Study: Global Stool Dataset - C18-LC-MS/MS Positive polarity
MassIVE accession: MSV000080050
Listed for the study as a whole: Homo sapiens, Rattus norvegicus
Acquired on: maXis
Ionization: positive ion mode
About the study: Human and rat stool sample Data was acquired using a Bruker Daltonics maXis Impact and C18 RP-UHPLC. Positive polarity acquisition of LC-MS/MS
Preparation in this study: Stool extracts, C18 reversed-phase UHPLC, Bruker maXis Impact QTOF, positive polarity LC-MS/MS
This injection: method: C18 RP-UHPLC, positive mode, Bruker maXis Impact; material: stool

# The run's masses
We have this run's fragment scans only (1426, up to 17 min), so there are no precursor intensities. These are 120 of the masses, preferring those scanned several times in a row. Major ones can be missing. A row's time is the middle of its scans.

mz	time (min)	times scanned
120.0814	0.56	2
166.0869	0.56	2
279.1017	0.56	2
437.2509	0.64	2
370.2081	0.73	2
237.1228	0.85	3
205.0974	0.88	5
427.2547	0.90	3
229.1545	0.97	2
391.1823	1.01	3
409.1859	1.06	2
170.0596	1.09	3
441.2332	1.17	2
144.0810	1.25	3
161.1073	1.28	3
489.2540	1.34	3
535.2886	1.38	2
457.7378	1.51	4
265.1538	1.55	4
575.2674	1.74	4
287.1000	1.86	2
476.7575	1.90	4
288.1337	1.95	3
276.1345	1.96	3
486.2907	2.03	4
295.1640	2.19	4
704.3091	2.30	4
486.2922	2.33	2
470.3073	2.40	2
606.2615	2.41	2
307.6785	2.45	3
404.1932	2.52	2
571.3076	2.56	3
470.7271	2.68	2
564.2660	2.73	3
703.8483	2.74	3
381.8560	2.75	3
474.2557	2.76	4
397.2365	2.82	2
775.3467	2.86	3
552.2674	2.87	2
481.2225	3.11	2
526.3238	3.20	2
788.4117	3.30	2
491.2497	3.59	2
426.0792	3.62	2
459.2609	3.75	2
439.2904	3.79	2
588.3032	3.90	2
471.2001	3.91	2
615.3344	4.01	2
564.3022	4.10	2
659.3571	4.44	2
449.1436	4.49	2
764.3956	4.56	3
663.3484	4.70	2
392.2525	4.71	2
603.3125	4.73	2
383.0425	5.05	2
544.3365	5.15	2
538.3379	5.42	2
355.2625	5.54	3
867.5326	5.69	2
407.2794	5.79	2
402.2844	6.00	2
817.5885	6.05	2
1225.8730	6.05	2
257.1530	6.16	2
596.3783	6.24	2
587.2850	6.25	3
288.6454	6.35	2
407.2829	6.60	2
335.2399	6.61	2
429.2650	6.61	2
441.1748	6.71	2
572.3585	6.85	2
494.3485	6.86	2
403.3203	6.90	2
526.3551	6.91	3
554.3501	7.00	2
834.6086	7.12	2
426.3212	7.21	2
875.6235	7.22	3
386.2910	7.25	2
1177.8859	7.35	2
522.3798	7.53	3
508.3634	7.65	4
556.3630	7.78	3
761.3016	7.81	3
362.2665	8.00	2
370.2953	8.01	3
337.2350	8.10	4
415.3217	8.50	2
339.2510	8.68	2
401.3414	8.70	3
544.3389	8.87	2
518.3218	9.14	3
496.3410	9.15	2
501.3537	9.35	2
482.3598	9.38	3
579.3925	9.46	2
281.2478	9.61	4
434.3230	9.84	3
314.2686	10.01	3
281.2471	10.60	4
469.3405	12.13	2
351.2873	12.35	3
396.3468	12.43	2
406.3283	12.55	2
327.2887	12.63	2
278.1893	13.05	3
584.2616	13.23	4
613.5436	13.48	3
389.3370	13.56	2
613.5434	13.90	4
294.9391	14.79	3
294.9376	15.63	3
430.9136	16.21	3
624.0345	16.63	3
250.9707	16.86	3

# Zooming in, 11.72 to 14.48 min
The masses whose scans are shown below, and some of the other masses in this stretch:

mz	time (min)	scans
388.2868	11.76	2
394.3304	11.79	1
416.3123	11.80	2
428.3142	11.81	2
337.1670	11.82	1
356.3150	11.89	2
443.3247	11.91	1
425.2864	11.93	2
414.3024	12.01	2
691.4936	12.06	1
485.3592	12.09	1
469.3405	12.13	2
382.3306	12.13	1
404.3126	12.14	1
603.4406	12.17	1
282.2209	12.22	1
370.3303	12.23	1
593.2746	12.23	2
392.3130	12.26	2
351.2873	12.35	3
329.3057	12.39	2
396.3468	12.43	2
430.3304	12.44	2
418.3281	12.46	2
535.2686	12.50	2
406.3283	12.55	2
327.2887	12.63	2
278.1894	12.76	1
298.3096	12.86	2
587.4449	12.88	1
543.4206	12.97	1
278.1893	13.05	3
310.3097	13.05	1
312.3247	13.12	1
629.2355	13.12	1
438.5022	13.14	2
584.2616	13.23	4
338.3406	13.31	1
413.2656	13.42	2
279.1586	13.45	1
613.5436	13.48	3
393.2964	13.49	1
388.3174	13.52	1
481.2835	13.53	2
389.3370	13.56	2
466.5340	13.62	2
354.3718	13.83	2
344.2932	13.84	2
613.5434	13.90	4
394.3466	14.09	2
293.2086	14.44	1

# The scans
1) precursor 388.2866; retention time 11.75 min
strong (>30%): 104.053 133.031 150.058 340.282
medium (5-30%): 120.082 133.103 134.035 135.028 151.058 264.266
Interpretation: [M+H]+ of C21H41NO3S; probably Met-C16:0, CCCCCCCCCCCCCCCC(=O)NC(CCSC)C(=O)O or a near isomer. Class: Carboxylic acids and derivatives.
Peak formulas, by exact mass:
  104.053 = C4H10NS+
  120.082 = C8H10N+
  133.031 = C5H9O2S+
  150.058 = C5H12NO2S+
  151.058 = C9H11S+
  340.282 = C20H38NO3+ (CH4S lost)

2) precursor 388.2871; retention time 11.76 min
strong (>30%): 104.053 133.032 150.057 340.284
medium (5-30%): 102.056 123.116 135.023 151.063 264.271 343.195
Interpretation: The ion is C21H42NO3S+.

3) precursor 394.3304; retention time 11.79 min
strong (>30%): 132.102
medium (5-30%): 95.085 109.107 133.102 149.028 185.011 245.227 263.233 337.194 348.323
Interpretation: A weak lead: FA 18:2 amide of leucine, C24H43NO3, [M+H]+.
Peak formulas, by exact mass:
  95.085 = C7H11+
  132.102 = C6H14NO2+
  245.227 = C18H29+

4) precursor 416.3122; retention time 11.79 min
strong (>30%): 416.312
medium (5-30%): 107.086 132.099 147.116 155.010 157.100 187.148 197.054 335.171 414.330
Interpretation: Appears at about the same time as scan 3, and the two masses fit one molecule, C24H43NO3, as [M+H]+ there and [M+Na]+ here. Without that clue: Ion formula probably C26H42NO3+. This scan alone may not settle the call. Some main peaks are unassigned, so the spectrum may be mixed.

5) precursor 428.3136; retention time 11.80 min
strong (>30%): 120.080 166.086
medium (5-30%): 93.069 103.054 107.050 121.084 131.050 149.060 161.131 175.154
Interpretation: Likely formula C27H41NO3 ([M+H]+, ion C27H42NO3+). Class: Carboxylic acids and derivatives.
Peak formulas, by exact mass:
  93.069 = C7H9+
  103.054 = C8H7+
  107.050 = C7H7O+
  120.080 = C8H10N+
  149.060 = C9H9O2+
  161.131 = C12H17+
  166.086 = C9H12NO2+

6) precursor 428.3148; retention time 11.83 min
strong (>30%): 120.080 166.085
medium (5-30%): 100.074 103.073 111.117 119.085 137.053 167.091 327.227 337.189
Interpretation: A weak lead: FA 18:2 amide of phenylalanine, C27H41NO3, [M+H]+.
Peak formulas, by exact mass:
  111.117 = C8H15+
  119.085 = C9H11+
  120.080 = C8H10N+
  166.085 = C9H12NO2+

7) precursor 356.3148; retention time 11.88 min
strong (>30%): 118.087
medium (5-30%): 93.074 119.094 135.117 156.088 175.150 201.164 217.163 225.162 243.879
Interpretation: Ion formula probably C21H42NO3+.
Peak formulas, by exact mass:
  118.087 = C5H12NO2+
  135.117 = C10H15+

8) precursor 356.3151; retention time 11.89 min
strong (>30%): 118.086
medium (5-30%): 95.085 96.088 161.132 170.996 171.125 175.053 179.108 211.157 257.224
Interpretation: [M+H]+ of C21H41NO3; probably N-Palmitoyl valine, CCCCCCCCCCCCCCCC(=O)NC(C(=O)O)C(C)C or a near isomer.
Ranked candidates for C21H41NO3 [M+H]+:
  0.15 N-Palmitoyl valine, CCCCCCCCCCCCCCCC(=O)NC(C(=O)O)C(C)C
  0.85 something else
Peak formulas, by exact mass:
  95.085 = C7H11+
  118.086 = C5H12NO2+
  161.132 = C12H17+
  257.224 = C19H29+

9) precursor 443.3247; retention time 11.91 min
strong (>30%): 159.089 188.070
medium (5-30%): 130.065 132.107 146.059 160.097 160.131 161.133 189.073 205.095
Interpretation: C27H42N2O3, [M+H]+: C16:0 N-Acyl Tryptophan or an isomer (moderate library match). CCCCCCCCCCCCCCCC(=O)NC(Cc1c[nH]c2ccccc12)C(=O)O The spectrum does not place double bonds or branches.
Peak formulas, by exact mass:
  130.065 = C9H8N+
  146.059 = C9H8NO+
  160.097 = C7H14NO3+
  188.070 = C11H10NO2+

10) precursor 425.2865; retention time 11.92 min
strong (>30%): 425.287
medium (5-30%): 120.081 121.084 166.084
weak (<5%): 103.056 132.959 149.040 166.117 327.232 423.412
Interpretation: By mass alone: 120.081 C8H10N+. Possible markers: 120.081 (phenylalanine immonium). Formula: undetermined. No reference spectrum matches.

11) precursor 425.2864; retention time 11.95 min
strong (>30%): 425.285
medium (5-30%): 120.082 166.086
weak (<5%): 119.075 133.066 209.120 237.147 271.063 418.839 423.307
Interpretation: Formula: undetermined. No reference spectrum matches.

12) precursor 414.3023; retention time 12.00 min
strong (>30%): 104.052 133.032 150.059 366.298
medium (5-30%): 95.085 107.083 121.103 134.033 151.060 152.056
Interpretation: C23H43NO3S, [M+H]+: FA 18:1 amide of methionine or an isomer (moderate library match). Double-bond position and branching are not determined.
Peak formulas, by exact mass:
  95.085 = C7H11+
  104.052 = C4H10NS+
  133.032 = C5H9O2S+
  150.059 = C5H12NO2S+
  366.298 = C22H40NO3+ (CH4S lost)

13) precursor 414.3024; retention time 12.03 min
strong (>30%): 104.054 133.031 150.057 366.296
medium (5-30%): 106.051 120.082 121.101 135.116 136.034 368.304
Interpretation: Likely formula C23H43NO3S ([M+H]+, ion C23H44NO3S+).
Peak formulas, by exact mass:
  121.101 = C9H13+
  133.031 = C5H9O2S+
  135.116 = C10H15+
  136.034 = C8H8S+•
  150.057 = C5H12NO2S+

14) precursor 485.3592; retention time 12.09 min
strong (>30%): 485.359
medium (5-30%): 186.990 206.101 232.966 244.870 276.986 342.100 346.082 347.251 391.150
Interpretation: The ion is C29H50NaO4+. This ion alone may not settle the call. Some main peaks are unassigned, so the spectrum may be mixed.

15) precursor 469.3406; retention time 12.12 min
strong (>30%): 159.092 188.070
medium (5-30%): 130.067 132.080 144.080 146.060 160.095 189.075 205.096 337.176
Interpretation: Likely formula C29H44N2O3 ([M+H]+, ion C29H45N2O3+).
Peak formulas, by exact mass:
  132.080 = C9H10N+
  144.080 = C10H10N+
  146.060 = C9H8NO+
  159.092 = C10H11N2+
  188.070 = C11H10NO2+
  205.096 = C11H13N2O2+

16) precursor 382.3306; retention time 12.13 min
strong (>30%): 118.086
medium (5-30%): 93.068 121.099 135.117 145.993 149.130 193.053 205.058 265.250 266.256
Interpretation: The ion is C23H44NO3+. Class: Carboxylic acids and derivatives.
Peak formulas, by exact mass:
  118.086 = C5H12NO2+
  135.117 = C10H15+

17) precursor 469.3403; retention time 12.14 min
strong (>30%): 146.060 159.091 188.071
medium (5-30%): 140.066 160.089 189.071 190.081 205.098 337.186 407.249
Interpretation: Probably FA 18:1 amide of tryptophan, C29H44N2O3, as [M+H]+.
Peak formulas, by exact mass:
  146.060 = C9H8NO+
  159.091 = C10H11N2+
  188.071 = C11H10NO2+
  189.071 = C15H9+
  205.098 = C11H13N2O2+

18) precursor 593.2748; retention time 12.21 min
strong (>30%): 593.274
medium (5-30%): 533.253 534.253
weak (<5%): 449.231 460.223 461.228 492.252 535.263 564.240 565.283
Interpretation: Ion formula probably C35H37N4O5+. This scan alone may not settle the call.
Peak formulas, by exact mass:
  461.228 = C27H31N3O4+•
  533.253 = C33H33N4O3+ (C2H4O2 lost)
  534.253 = C34H34N2O4+•
  565.283 = C34H37N4O4+ (CO lost)
  593.274 = precursor

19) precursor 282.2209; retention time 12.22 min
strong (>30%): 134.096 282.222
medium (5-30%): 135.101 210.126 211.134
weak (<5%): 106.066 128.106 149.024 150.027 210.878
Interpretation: Tentatively DBDPA, CC(C)(C)c1ccc(Nc2ccc(C(C)(C)C)cc2)cc1 or a related isomer (C20H27N, [M+H]+). This scan alone may not settle the call.
Ranked candidates for C20H27N [M+H]+:
  0.46 DBDPA, CC(C)(C)c1ccc(Nc2ccc(C(C)(C)C)cc2)cc1
  0.14 N-phenyl-4-(2,4,4-trimethylpentan-2-yl)aniline, CC(C)(C)CC(C)(C)c1ccc(Nc2ccccc2)cc1
  0.40 something else
Peak formulas, by exact mass:
  106.066 = C7H8N+
  134.096 = C9H12N+
  211.134 = C15H17N+•
  282.222 = precursor

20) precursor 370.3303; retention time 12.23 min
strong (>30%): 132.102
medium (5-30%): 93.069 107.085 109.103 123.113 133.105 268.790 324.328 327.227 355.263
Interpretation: The ion is C22H44NO3+.
Peak formulas, by exact mass:
  93.069 = C7H9+
  107.085 = C8H11+
  132.102 = C6H14NO2+

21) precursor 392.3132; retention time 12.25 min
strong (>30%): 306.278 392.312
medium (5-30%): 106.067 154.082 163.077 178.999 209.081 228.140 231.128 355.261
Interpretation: The ion is C22H43NNaO3+. This ion alone may not settle the call. Some main peaks are unassigned, so the spectrum may be mixed.

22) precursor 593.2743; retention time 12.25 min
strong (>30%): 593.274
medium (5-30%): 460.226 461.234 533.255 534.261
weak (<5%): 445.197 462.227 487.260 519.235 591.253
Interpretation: Ion formula probably C32H42NaO9+. This scan alone may not settle the call.
Peak formulas, by exact mass:
  445.197 = C26H30NaO5+
  460.226 = C29H32O5+•
  461.234 = C29H33O5+
  462.227 = C25H34O8+•
  533.255 = C32H37O7+
  593.274 = precursor

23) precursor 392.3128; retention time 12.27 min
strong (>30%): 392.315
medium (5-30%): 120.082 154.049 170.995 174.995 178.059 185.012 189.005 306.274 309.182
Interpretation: The ion is C22H43NNaO3+. This ion alone may not settle the call.

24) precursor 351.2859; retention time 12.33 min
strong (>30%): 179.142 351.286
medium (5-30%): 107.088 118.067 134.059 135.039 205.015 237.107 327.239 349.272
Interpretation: Ion formula probably C20H40NaO3+. This ion alone may not settle the call.

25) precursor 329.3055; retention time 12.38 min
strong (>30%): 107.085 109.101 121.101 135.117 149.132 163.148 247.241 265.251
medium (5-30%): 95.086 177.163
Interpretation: Likely formula C20H40O3 ([M+H]+, ion C20H41O3+). Class: Fatty Acyls.
Ranked candidates for C20H40O3 [M+H]+:
  0.08 ethyl 18-hydroxyoctadecanoate, CCOC(=O)CCCCCCCCCCCCCCCCCO
  0.06 ethyl 12-hydroxyoctadecanoate, CCCCCCC(O)CCCCCCCCCCC(=O)OCC
  0.04 ethyl 10-hydroxyoctadecanoate, CCCCCCCCC(O)CCCCCCCCC(=O)OCC
  0.82 something else
Peak formulas, by exact mass:
  95.086 = C7H11+
  107.085 = C8H11+
  109.101 = C8H13+
  121.101 = C9H13+
  135.117 = C10H15+
  149.132 = C11H17+
  163.148 = C12H19+
  177.163 = C13H21+
  247.241 = C18H31+
  265.251 = C18H33O+

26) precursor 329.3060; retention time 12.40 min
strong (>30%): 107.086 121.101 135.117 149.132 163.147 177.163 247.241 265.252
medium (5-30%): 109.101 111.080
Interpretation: Likely formula C20H40O3 ([M+H]+, ion C20H41O3+). Class: Fatty Acyls.
Ranked candidates for C20H40O3 [M+H]+:
  0.08 ethyl 18-hydroxyoctadecanoate, CCOC(=O)CCCCCCCCCCCCCCCCCO
  0.06 ethyl 12-hydroxyoctadecanoate, CCCCCCC(O)CCCCCCCCCCC(=O)OCC
  0.04 ethyl 10-hydroxyoctadecanoate, CCCCCCCCC(O)CCCCCCCCC(=O)OCC
  0.82 something else
Peak formulas, by exact mass:
  107.086 = C8H11+
  109.101 = C8H13+
  111.080 = C7H11O+
  121.101 = C9H13+
  135.117 = C10H15+
  149.132 = C11H17+
  163.147 = C12H19+
  177.163 = C13H21+
  247.241 = C18H31+
  265.252 = C18H33O+

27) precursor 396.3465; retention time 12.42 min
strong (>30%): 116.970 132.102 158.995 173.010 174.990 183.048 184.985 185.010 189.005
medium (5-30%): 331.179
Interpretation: Ion formula probably C24H46NO3+. This scan alone may not settle the call. Some main peaks are unassigned, so the spectrum may be mixed.

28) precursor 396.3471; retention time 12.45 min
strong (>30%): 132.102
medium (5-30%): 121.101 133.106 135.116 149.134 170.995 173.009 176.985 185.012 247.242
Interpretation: The ion is C24H46NO3+.
Peak formulas, by exact mass:
  121.101 = C9H13+
  132.102 = C6H14NO2+
  135.116 = C10H15+
  247.242 = C18H31+

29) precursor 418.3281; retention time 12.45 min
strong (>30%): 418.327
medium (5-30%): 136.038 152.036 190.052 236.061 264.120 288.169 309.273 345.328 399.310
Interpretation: The ion is C24H45NNaO3+. This ion alone may not settle the call.

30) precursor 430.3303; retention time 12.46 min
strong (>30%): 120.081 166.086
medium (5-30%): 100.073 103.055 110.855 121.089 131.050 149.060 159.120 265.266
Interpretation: The ion is C27H44NO3+.
Peak formulas, by exact mass:
  120.081 = C8H10N+
  149.060 = C9H9O2+
  166.086 = C9H12NO2+

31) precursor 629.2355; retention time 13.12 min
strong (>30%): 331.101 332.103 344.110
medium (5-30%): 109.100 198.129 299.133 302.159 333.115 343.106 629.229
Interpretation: Ion formula probably C35H34N4NaO6+. This ion alone may not settle the call.

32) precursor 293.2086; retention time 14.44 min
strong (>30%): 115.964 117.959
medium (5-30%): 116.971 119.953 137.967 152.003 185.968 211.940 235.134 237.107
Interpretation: Formula: undetermined. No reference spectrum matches.

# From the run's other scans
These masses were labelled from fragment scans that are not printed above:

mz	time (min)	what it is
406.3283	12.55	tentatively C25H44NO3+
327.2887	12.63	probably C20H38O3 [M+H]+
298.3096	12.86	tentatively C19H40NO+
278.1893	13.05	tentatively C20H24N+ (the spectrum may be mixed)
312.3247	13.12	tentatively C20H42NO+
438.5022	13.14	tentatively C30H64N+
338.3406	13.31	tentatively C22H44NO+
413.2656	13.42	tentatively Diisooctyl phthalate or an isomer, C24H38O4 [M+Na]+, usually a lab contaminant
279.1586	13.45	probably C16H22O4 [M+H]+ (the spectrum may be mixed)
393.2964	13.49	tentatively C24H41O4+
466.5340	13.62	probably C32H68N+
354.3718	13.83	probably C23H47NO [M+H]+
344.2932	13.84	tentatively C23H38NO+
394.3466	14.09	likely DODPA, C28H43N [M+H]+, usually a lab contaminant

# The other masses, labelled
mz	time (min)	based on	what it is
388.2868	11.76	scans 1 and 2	likely Met-C16:0 or an isomer, C21H41NO3S [M+H]+
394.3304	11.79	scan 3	tentatively FA 18:2 amide of leucine, C24H43NO3 [M+H]+
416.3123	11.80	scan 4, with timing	tentatively C26H42NO3+ (the spectrum may be mixed), though it may just be [M+Na]+ of the molecule that gives 394.3304 (tentatively FA 18:2 amide of leucine)
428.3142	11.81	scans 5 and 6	tentatively FA 18:2 amide of phenylalanine, C27H41NO3 [M+H]+
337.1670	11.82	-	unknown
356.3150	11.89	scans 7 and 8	likely N-Palmitoyl valine or an isomer, C21H41NO3 [M+H]+
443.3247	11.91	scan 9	tentatively C16:0 N-Acyl Tryptophan or an isomer, C27H42N2O3 [M+H]+
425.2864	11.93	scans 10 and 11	unknown
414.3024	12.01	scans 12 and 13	tentatively FA 18:1 amide of methionine or an isomer, C23H43NO3S [M+H]+
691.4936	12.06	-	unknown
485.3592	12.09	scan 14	probably C29H50NaO4+ (the spectrum may be mixed)
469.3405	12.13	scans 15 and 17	likely FA 18:1 amide of tryptophan, C29H44N2O3 [M+H]+
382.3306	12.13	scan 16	C23H44NO3+
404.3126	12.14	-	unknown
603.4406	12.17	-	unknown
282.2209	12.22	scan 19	tentatively DBDPA or an isomer, C20H27N [M+H]+, usually a lab contaminant
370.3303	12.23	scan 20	C22H44NO3+
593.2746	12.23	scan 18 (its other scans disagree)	tentatively C35H37N4O5+
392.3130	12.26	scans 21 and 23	probably C22H43NNaO3+ (the spectrum may be mixed)
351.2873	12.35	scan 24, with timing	probably [M+Na]+ of the molecule that gives 329.3057 (C20H40O3)
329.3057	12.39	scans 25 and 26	probably C20H40O3 [M+H]+
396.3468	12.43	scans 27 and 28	tentatively C24H46NO3+ (the spectrum may be mixed)
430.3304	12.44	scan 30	C27H44NO3+
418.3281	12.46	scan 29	probably C24H45NNaO3+
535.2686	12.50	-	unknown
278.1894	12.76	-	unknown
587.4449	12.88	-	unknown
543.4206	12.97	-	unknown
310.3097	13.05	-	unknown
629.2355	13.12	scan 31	tentatively C35H34N4NaO6+
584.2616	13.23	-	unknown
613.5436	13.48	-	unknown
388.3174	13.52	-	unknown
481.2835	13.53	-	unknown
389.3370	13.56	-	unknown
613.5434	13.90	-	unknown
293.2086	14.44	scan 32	unknown

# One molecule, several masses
- At 12.39 min, 2 masses probably come from one molecule, C20H40O3: 329.3057 [M+H]+ and 351.2873 [M+Na]+.